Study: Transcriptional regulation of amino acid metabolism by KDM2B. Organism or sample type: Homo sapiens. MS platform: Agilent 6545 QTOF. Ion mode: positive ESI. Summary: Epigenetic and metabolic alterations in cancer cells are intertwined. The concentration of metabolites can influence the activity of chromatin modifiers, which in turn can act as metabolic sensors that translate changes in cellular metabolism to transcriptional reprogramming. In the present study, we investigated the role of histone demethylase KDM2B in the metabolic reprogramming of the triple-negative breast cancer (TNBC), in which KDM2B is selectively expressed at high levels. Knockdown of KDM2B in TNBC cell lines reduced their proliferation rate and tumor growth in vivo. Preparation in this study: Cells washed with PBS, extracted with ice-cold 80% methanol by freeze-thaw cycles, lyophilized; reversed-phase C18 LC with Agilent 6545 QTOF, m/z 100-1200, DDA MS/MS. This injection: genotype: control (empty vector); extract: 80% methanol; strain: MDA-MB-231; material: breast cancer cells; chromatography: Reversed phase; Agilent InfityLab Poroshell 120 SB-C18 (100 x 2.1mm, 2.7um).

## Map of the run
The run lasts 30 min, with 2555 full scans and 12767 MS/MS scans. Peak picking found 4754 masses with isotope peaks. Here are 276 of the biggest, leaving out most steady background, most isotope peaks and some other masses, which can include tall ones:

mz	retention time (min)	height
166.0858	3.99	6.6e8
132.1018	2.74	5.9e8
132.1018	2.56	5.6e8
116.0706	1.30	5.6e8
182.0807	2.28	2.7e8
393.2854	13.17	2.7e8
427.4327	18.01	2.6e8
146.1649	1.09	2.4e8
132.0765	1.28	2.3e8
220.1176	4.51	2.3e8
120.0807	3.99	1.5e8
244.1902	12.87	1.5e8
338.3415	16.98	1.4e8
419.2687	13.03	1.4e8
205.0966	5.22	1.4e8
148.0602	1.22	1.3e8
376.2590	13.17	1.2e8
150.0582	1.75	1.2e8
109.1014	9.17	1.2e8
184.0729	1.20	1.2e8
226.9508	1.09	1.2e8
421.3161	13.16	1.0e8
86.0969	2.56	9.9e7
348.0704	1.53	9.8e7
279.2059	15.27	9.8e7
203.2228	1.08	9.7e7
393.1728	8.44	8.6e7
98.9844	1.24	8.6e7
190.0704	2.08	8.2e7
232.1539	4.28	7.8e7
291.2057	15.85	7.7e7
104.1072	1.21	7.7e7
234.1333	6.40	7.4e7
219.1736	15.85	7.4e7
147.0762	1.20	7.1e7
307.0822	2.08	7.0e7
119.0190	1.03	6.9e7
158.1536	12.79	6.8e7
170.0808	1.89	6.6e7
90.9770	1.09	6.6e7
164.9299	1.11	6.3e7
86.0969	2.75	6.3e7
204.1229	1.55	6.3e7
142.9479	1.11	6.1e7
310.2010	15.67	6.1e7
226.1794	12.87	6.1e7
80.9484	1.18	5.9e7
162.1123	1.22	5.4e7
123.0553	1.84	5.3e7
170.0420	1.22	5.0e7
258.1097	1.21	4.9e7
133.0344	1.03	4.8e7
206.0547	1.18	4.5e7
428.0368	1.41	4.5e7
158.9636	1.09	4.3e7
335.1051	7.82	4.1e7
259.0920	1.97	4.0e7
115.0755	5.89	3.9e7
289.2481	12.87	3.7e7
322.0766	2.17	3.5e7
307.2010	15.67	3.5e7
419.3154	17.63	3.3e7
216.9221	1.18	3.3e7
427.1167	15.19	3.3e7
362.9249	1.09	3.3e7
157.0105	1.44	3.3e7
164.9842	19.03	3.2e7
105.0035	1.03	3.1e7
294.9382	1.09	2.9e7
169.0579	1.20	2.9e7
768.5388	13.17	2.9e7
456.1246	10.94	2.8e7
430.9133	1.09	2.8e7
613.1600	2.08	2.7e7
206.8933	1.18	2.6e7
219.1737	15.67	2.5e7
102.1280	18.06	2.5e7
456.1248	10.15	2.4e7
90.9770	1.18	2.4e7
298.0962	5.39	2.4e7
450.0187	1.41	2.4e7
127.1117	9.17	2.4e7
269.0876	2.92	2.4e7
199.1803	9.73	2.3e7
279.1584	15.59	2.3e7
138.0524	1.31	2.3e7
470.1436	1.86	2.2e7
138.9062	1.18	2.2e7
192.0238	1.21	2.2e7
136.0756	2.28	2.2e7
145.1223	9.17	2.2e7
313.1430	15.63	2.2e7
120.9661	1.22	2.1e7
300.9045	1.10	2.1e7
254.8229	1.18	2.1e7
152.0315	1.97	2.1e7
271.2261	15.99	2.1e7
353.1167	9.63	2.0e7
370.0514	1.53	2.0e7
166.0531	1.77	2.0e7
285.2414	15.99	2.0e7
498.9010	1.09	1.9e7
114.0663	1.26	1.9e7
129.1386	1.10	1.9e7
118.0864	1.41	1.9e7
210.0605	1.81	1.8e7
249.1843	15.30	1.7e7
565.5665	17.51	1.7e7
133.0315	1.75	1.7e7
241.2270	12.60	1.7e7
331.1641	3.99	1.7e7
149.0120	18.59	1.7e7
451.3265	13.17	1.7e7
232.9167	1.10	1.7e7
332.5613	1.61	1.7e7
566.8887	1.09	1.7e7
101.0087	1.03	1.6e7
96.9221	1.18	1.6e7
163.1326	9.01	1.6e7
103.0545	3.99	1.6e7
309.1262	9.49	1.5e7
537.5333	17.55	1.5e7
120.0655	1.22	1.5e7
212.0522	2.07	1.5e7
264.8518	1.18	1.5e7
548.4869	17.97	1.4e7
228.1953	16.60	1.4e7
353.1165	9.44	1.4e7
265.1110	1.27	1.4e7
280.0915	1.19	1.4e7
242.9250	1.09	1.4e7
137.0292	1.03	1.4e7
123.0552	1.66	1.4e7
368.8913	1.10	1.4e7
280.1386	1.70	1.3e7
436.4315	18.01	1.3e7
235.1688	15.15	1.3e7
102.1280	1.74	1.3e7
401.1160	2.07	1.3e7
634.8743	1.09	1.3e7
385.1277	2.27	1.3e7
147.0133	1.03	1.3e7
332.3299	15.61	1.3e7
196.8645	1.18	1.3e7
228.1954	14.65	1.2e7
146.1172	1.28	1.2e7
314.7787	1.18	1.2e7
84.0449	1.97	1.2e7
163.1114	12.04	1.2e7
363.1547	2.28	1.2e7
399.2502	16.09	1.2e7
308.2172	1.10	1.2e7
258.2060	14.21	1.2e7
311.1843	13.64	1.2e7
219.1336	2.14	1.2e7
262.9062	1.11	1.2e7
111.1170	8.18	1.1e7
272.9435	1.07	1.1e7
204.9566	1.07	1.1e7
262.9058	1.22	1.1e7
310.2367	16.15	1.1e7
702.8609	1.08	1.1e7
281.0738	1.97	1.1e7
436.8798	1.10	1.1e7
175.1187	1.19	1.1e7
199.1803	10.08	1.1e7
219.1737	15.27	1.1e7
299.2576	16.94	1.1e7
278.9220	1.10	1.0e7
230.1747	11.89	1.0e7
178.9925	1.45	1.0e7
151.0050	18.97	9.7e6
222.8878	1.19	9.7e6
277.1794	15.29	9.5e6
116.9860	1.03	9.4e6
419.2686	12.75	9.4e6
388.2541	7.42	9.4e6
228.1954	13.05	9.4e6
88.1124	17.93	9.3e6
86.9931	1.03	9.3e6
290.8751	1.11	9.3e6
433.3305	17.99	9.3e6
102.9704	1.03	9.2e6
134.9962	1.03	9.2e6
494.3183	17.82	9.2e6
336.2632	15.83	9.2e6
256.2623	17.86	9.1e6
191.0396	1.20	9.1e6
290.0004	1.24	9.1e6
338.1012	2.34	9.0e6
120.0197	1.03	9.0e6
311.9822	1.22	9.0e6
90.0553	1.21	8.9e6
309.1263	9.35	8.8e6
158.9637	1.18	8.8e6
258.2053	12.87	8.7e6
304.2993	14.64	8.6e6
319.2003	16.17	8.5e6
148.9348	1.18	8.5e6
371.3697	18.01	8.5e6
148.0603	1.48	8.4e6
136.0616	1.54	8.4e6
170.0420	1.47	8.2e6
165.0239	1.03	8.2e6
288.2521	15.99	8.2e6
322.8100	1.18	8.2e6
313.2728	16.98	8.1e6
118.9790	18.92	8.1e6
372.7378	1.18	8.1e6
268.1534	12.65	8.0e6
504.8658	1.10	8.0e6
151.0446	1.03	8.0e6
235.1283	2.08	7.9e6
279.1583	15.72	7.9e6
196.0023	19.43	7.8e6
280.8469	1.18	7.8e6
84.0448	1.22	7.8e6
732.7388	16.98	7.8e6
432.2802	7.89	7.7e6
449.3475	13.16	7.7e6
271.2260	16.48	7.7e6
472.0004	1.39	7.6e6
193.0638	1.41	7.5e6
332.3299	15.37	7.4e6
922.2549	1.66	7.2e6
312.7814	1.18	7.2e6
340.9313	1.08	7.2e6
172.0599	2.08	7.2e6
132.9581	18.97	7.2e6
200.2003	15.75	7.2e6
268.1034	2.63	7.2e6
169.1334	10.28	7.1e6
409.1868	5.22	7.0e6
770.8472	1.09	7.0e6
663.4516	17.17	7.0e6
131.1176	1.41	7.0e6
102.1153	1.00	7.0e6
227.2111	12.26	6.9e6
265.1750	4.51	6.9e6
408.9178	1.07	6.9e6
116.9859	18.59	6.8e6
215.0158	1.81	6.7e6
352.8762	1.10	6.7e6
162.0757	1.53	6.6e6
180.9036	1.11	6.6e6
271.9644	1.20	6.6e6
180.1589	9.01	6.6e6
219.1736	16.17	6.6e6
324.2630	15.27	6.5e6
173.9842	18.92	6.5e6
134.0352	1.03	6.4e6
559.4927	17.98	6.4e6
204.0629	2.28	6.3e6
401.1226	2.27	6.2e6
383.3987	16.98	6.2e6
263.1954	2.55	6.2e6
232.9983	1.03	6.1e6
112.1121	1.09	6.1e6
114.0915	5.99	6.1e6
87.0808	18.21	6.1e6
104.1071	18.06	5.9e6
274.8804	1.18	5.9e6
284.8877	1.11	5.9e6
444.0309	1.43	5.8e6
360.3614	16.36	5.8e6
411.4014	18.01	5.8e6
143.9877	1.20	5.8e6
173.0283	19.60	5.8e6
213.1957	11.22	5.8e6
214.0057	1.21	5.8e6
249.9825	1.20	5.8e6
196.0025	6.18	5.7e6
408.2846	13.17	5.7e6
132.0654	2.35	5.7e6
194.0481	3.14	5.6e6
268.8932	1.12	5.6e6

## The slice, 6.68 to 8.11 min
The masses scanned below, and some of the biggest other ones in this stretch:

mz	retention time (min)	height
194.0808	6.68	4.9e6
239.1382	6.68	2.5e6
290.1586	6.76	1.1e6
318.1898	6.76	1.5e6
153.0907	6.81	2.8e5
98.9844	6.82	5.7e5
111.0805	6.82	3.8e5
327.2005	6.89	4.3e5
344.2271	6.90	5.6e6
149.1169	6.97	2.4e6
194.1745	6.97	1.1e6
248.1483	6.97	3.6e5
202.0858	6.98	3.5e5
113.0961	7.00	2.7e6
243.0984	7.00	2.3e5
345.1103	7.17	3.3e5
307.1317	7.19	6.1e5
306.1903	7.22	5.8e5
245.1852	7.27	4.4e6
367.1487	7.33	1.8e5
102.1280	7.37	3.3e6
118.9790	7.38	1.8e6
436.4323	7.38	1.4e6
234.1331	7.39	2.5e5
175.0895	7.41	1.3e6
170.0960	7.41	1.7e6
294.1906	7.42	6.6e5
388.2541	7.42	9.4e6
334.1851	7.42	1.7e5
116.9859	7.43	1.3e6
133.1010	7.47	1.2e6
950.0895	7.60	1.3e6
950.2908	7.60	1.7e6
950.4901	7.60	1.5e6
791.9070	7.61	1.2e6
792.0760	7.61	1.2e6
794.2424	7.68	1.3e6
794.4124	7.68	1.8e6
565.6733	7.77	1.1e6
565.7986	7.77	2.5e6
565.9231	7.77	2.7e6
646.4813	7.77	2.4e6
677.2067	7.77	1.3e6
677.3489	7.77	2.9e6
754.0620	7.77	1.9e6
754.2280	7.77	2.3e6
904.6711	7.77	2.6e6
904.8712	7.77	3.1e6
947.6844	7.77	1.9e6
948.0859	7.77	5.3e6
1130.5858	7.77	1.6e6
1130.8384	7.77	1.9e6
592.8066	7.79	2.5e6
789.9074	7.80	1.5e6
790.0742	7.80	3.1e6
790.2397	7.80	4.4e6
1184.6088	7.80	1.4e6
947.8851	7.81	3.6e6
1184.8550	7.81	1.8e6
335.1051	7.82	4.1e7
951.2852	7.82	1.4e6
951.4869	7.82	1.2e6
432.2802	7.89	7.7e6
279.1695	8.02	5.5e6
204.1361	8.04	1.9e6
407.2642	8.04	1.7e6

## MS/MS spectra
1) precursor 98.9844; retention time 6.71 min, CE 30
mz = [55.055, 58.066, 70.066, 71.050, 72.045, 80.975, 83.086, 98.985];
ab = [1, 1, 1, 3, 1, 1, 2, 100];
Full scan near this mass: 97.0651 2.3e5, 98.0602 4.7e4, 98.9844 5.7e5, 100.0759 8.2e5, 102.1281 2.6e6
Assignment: Mass differences fit H2O to 80.975.

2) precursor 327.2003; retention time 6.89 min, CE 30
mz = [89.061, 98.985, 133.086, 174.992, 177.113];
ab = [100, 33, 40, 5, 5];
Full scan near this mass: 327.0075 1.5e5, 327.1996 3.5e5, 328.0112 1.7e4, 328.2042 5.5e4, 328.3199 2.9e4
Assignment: heptaethylene glycol, OCCOCCOCCOCCOCCOCCOCCO; C14H30O8, [M+H]+. No standard was run. (p = 0.96).
Peaks: 89.061 C4H9O2+ (piece *CCOCCO); 133.086 C6H13O3+ (piece *CCOCCOCCO); 177.113 C8H17O4+ (piece *CCOCCOCCOCCO)
Possible structures for C14H30O8 [M+H]+ (probability): heptaethylene glycol, OCCOCCOCCOCCOCCOCCOCCO: 0.96; not listed: 0.04

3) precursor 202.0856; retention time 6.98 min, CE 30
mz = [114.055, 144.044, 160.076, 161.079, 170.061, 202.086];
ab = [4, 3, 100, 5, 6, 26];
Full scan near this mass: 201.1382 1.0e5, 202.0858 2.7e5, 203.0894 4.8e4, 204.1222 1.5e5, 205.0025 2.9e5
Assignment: Ion formula C12H12NO2+; adduct and structure open. (p = 0.99).
Peaks: 160.076 C10H10NO+; 170.061 C11H8NO+; 202.086 C12H12NO2+ precursor

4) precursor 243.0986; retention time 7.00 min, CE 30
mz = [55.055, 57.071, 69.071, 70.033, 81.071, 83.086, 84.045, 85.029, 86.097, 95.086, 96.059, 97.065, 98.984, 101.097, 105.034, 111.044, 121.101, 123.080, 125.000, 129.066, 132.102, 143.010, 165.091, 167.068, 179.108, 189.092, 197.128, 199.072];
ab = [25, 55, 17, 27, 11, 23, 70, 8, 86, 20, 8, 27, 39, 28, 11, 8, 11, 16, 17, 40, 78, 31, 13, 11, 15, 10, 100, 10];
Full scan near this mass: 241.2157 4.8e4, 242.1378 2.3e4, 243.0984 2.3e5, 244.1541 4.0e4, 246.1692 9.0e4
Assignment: By mass alone: 129.066 C5H9N2O2+, 123.080 C8H11O+, 121.101 C9H13+, 111.044 C6H7O2+, 101.097 C6H13O+, 97.065 C6H9O+, 95.086 C7H11+, 86.097 C5H12N+, 85.029 C4H5O2+, 84.045 C4H6NO+, 83.086 C6H11+. Commonly read as 86.097 (leucine or isoleucine immonium), 84.045 (glutamate or glutamine fragment), though other structures fit.

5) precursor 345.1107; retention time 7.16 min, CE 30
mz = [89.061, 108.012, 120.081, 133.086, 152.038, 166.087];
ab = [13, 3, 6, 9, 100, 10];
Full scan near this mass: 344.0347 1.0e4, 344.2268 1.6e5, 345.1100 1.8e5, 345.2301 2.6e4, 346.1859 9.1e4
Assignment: C14H21N2O6S+; most likely C14H20N2O6S as [M+H]+. No structure assigned. (p = 0.99).
Peaks: 89.061 C4H9O2+; 120.081 C8H10N+; 133.086 C6H13O3+; 152.038 C4H10NO3S+; 166.087 C9H12NO2+
Possible structures for C14H20N2O6S [M+H]+ (probability): CC(NCCS(=O)(=O)O)C(=O)NC(Cc1ccccc1)C(=O)O (in silico): 0.21; not listed: 0.79

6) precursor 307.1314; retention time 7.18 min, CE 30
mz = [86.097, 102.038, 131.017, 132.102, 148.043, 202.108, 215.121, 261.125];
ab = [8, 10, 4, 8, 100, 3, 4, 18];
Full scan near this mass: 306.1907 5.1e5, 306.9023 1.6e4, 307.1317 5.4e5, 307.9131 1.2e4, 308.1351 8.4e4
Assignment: C12H23N2O5S+; most likely C12H22N2O5S as [M+H]+. No structure assigned. (p = 1.00). Likely class: Carboxylic acids and derivatives.
Peaks: 86.097 C5H12N+; 102.038 C4H8NS+; 131.017 C5H7O2S+; 132.102 C6H14NO2+; 148.043 C5H10NO2S+

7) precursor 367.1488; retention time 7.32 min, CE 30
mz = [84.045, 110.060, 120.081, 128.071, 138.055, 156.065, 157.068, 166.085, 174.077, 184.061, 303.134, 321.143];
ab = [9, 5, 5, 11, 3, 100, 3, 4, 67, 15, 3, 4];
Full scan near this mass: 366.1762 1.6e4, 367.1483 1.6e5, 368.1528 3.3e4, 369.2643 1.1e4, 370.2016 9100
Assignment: C17H23N2O7+; most likely C17H22N2O7 as [M+H]+. No structure assigned.

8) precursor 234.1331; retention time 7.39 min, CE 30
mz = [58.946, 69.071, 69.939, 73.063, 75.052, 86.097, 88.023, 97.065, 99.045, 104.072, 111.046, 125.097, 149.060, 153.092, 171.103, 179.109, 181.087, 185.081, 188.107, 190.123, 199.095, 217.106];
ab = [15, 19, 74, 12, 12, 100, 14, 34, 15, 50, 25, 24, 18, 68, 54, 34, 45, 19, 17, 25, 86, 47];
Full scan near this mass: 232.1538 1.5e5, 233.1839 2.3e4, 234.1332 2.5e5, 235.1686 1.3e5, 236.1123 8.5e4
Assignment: Ion formula C10H20NO5+; adduct and structure open. (p = 1.00).
Peaks: 69.071 C5H9+; 97.065 C6H9O+; 99.045 C5H7O2+; 125.097 C8H13O+; 149.060 C9H9O2+; 153.092 C9H13O2+; 171.103 C9H15O3+; 181.087 C10H13O3+; 185.081 C9H13O4+

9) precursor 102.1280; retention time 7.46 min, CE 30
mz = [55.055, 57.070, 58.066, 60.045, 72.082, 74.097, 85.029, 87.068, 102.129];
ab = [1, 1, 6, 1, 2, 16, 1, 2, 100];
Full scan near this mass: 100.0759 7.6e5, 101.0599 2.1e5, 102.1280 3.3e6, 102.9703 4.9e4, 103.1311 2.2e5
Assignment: [M+H]+ of C6H15N, probably Triethylamine, CCN(CC)CC. (p = 0.76). Likely class: Organonitrogen compounds.
Peaks: 55.055 C4H7+; 57.070 C4H9+; 58.066 C3H8N+; 72.082 C4H10N+; 74.097 C4H12N+; 102.129 C6H16N+ precursor
Possible structures for C6H15N [M+H]+ (probability): Triethylamine, CCN(CC)CC: 0.76; not listed: 0.24

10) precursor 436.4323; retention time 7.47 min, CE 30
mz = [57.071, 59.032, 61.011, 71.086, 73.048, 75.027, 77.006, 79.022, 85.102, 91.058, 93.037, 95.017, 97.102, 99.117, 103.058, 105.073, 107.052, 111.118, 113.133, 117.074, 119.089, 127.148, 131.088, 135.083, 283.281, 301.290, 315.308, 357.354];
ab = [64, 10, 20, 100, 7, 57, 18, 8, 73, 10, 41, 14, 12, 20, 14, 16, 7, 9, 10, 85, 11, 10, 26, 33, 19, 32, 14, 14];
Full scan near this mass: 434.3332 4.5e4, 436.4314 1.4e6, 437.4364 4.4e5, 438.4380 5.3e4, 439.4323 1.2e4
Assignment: By mass alone: 113.133 C8H17+, 111.118 C8H15+, 99.117 C7H15+, 97.102 C7H13+, 85.102 C6H13+, 71.086 C5H11+.

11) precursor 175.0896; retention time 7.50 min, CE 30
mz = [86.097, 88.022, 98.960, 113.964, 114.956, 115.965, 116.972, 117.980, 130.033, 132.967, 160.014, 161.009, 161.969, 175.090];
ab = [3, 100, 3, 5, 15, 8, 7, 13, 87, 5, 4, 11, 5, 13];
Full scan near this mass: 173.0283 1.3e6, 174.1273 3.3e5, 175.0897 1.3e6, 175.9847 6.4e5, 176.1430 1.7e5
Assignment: C7H15N2OS+; most likely C7H14N2OS as [M+H]+. No structure assigned. (p = 0.88).
Peaks: 88.022 C3H6NS+; 130.033 C5H8NOS+; 175.090 C7H15N2OS+ precursor
Possible structures for C7H14N2OS [M+H]+ (probability): N,N-dimethylmorpholine-4-carbothioamide, CN(C)C(=S)N1CCOCC1: 0.36; not listed: 0.64

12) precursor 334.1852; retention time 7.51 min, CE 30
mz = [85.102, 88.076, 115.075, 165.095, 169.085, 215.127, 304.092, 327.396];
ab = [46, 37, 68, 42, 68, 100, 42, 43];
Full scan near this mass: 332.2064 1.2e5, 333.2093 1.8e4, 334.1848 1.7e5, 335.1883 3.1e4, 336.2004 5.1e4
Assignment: Ion formula probably C15H28NO7+. A better scan would help confirm this.

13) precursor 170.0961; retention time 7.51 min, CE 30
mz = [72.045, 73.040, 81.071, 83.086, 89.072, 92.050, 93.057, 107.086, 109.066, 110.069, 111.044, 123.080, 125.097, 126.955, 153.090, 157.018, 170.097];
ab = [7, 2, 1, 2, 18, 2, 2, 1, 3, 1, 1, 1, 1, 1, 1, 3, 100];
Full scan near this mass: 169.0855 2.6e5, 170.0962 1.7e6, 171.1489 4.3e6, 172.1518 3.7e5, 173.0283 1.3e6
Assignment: Ion formula C12H12N+; adduct and structure open.

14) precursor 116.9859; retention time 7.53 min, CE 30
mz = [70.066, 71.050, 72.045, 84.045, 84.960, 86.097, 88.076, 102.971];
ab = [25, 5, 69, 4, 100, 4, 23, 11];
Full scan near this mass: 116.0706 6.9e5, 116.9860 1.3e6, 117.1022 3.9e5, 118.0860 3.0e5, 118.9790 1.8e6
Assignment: Mass differences fit CH4O to 84.960.

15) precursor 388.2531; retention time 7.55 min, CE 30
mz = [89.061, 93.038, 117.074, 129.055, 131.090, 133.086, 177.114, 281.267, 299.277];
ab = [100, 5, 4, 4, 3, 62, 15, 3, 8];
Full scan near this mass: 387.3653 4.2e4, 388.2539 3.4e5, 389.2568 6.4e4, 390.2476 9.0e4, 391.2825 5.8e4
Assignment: [M+NH4]+ of C16H34O9, probably Octaethylene glycol, OCCOCCOCCOCCOCCOCCOCCOCCO. (p = 0.89).
Peaks: 89.061 C4H9O2+ (piece *CCOCCO); 129.055 C6H9O3+; 133.086 C6H13O3+ (piece *CCOCCOCCO); 177.114 C8H17O4+ (piece *CCOCCOCCOCCO)
Possible structures for C16H34O9 [M+NH4]+ (probability): Octaethylene glycol, OCCOCCOCCOCCOCCOCCOCCOCCO: 0.89; not listed: 0.11

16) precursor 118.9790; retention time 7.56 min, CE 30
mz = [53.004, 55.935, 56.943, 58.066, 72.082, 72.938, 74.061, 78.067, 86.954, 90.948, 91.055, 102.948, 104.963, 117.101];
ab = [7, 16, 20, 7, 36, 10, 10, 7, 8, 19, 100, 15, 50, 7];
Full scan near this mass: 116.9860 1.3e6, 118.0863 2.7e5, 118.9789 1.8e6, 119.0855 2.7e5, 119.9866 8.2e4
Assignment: Reads as inorganic or metal-containing ion. A better scan would help confirm this. (p = 0.78)

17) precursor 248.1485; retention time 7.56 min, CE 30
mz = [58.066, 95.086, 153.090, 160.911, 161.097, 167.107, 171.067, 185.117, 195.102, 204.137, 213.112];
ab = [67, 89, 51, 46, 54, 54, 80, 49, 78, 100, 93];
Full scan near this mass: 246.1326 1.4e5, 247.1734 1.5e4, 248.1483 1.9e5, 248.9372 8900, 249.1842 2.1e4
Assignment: Ion formula probably C11H22NO5+. A better scan would help confirm this.

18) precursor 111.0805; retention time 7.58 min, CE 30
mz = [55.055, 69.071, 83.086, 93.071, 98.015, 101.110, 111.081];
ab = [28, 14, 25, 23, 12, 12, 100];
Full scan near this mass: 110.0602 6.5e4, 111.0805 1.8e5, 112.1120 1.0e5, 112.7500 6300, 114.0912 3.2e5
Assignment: C7H11O+; most likely C7H10O as [M+H]+. No structure assigned. (p = 0.82).
Peaks: 55.055 C4H7+; 69.071 C5H9+; 83.086 C6H11+; 93.071 C7H9+; 111.081 C7H11O+ precursor

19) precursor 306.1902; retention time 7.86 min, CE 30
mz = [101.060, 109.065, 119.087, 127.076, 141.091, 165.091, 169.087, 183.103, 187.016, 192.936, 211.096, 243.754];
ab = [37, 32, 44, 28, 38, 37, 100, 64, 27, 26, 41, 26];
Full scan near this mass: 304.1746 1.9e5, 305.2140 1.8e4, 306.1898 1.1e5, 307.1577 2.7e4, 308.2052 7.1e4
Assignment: Ion formula probably C14H28NO6+. A better scan would help confirm this.

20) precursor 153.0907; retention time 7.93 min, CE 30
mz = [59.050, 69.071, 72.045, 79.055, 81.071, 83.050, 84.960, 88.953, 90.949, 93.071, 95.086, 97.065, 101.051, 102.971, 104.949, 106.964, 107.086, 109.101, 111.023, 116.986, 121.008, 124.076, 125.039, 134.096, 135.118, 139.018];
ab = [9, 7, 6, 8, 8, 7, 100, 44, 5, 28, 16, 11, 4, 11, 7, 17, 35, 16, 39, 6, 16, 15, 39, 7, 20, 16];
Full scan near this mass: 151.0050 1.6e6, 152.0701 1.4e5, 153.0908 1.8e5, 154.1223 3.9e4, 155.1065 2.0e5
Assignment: C9H13O2+; most likely C9H12O2 as [M+H]+. No structure assigned. Much of the strong signal is not assigned to this ion.

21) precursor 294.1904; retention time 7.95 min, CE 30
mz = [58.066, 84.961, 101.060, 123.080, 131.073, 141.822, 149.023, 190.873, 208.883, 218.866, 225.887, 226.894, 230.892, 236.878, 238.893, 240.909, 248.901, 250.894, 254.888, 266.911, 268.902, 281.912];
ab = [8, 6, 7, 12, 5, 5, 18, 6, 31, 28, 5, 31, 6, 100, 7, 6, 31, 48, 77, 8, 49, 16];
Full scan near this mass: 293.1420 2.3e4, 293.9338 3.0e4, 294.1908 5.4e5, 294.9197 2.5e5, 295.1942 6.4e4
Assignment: Reads as inorganic or metal-containing ion. (p = 0.80)

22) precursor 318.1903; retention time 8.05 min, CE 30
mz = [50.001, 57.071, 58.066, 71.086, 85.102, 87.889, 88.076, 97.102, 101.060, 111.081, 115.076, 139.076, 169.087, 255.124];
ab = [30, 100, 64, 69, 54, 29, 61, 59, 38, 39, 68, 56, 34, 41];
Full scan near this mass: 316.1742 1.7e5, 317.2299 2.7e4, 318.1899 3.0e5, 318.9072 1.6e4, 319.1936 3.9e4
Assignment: Ion formula probably C15H28NO6+. (p = 0.79).
Peaks: 57.071 C4H9+; 58.066 C3H8N+; 71.086 C5H11+; 85.102 C6H13+; 88.076 C4H10NO+; 97.102 C7H13+; 101.060 C5H9O2+; 111.081 C7H11O+; 115.076 C6H11O2+; 139.076 C8H11O2+; 169.087 C9H13O3+; 255.124 C13H19O5+

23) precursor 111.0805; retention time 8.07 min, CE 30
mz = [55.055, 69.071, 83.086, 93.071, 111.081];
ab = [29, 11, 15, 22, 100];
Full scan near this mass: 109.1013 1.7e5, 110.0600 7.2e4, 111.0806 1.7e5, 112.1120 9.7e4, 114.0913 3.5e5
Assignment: C7H11O+; most likely C7H10O as [M+H]+. No structure assigned. (p = 0.82).
Peaks: 55.055 C4H7+; 69.071 C5H9+; 83.086 C6H11+; 93.071 C7H9+; 111.081 C7H11O+ precursor

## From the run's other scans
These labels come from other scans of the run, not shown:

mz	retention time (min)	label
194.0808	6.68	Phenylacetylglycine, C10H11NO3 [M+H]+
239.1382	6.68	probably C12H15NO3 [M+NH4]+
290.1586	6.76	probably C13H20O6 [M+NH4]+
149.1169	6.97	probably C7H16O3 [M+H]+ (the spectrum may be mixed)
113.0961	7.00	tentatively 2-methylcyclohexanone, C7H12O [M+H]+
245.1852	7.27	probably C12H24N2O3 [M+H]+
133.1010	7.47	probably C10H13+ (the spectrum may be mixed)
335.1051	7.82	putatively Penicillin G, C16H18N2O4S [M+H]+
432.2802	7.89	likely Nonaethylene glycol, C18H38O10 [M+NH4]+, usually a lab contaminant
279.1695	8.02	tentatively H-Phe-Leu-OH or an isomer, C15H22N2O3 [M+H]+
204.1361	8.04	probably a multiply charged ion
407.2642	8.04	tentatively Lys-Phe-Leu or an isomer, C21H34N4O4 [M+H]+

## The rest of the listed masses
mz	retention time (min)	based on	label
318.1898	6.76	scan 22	tentatively C15H28NO6+
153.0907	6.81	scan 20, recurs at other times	probably C9H12O2 [M+H]+ (the spectrum may be mixed) (perhaps background, or a peak's tail)
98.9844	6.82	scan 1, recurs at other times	no label (perhaps background, or a peak's tail)
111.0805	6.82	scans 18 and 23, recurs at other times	probably C7H10O [M+H]+ (perhaps background, or a peak's tail)
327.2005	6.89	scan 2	heptaethylene glycol, C14H30O8 [M+H]+, usually a lab contaminant
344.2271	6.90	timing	probably [M+NH4]+ of the molecule that gives 327.2005 (heptaethylene glycol), usually a lab contaminant
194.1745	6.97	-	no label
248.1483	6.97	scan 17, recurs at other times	tentatively C11H22NO5+ (perhaps background, or a peak's tail)
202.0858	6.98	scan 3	C12H12NO2+
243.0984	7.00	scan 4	no label
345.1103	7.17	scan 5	probably C14H20N2O6S [M+H]+
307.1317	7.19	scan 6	probably C12H22N2O5S [M+H]+
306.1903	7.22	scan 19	tentatively C14H28NO6+
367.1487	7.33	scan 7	probably C17H22N2O7 [M+H]+
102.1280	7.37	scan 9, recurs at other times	likely Triethylamine, C6H15N [M+H]+, usually a lab contaminant (perhaps background, or a peak's tail)
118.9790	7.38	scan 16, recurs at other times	probably an inorganic or metal-containing ion (perhaps background, or a peak's tail)
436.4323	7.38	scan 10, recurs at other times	no label (perhaps background, or a peak's tail)
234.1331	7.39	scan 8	C10H20NO5+
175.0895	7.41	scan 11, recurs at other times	probably C7H14N2OS [M+H]+ (perhaps background, or a peak's tail)
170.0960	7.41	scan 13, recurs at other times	probably C12H12N+ (perhaps background, or a peak's tail)
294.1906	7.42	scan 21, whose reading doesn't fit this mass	no label
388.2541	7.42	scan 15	likely Octaethylene glycol, C16H34O9 [M+NH4]+, usually a lab contaminant
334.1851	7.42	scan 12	tentatively C15H28NO7+
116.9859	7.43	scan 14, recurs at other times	no label (perhaps background, or a peak's tail)
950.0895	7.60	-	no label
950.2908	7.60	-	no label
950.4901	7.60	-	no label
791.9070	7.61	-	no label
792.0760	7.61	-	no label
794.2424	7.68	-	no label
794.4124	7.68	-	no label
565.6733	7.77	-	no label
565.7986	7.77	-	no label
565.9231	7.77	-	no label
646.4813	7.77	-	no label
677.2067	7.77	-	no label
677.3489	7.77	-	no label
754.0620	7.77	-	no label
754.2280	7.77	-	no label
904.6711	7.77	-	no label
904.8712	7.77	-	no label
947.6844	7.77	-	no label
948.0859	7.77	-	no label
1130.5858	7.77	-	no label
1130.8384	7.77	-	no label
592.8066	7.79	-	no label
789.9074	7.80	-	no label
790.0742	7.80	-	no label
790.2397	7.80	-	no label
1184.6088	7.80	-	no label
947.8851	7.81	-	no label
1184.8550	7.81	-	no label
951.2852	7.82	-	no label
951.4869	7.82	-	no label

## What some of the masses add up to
- At 6.89 min, 2 masses probably come from one molecule, heptaethylene glycol (C14H30O8), usually a lab contaminant: 327.2005 [M+H]+ and 344.2271 [M+NH4]+.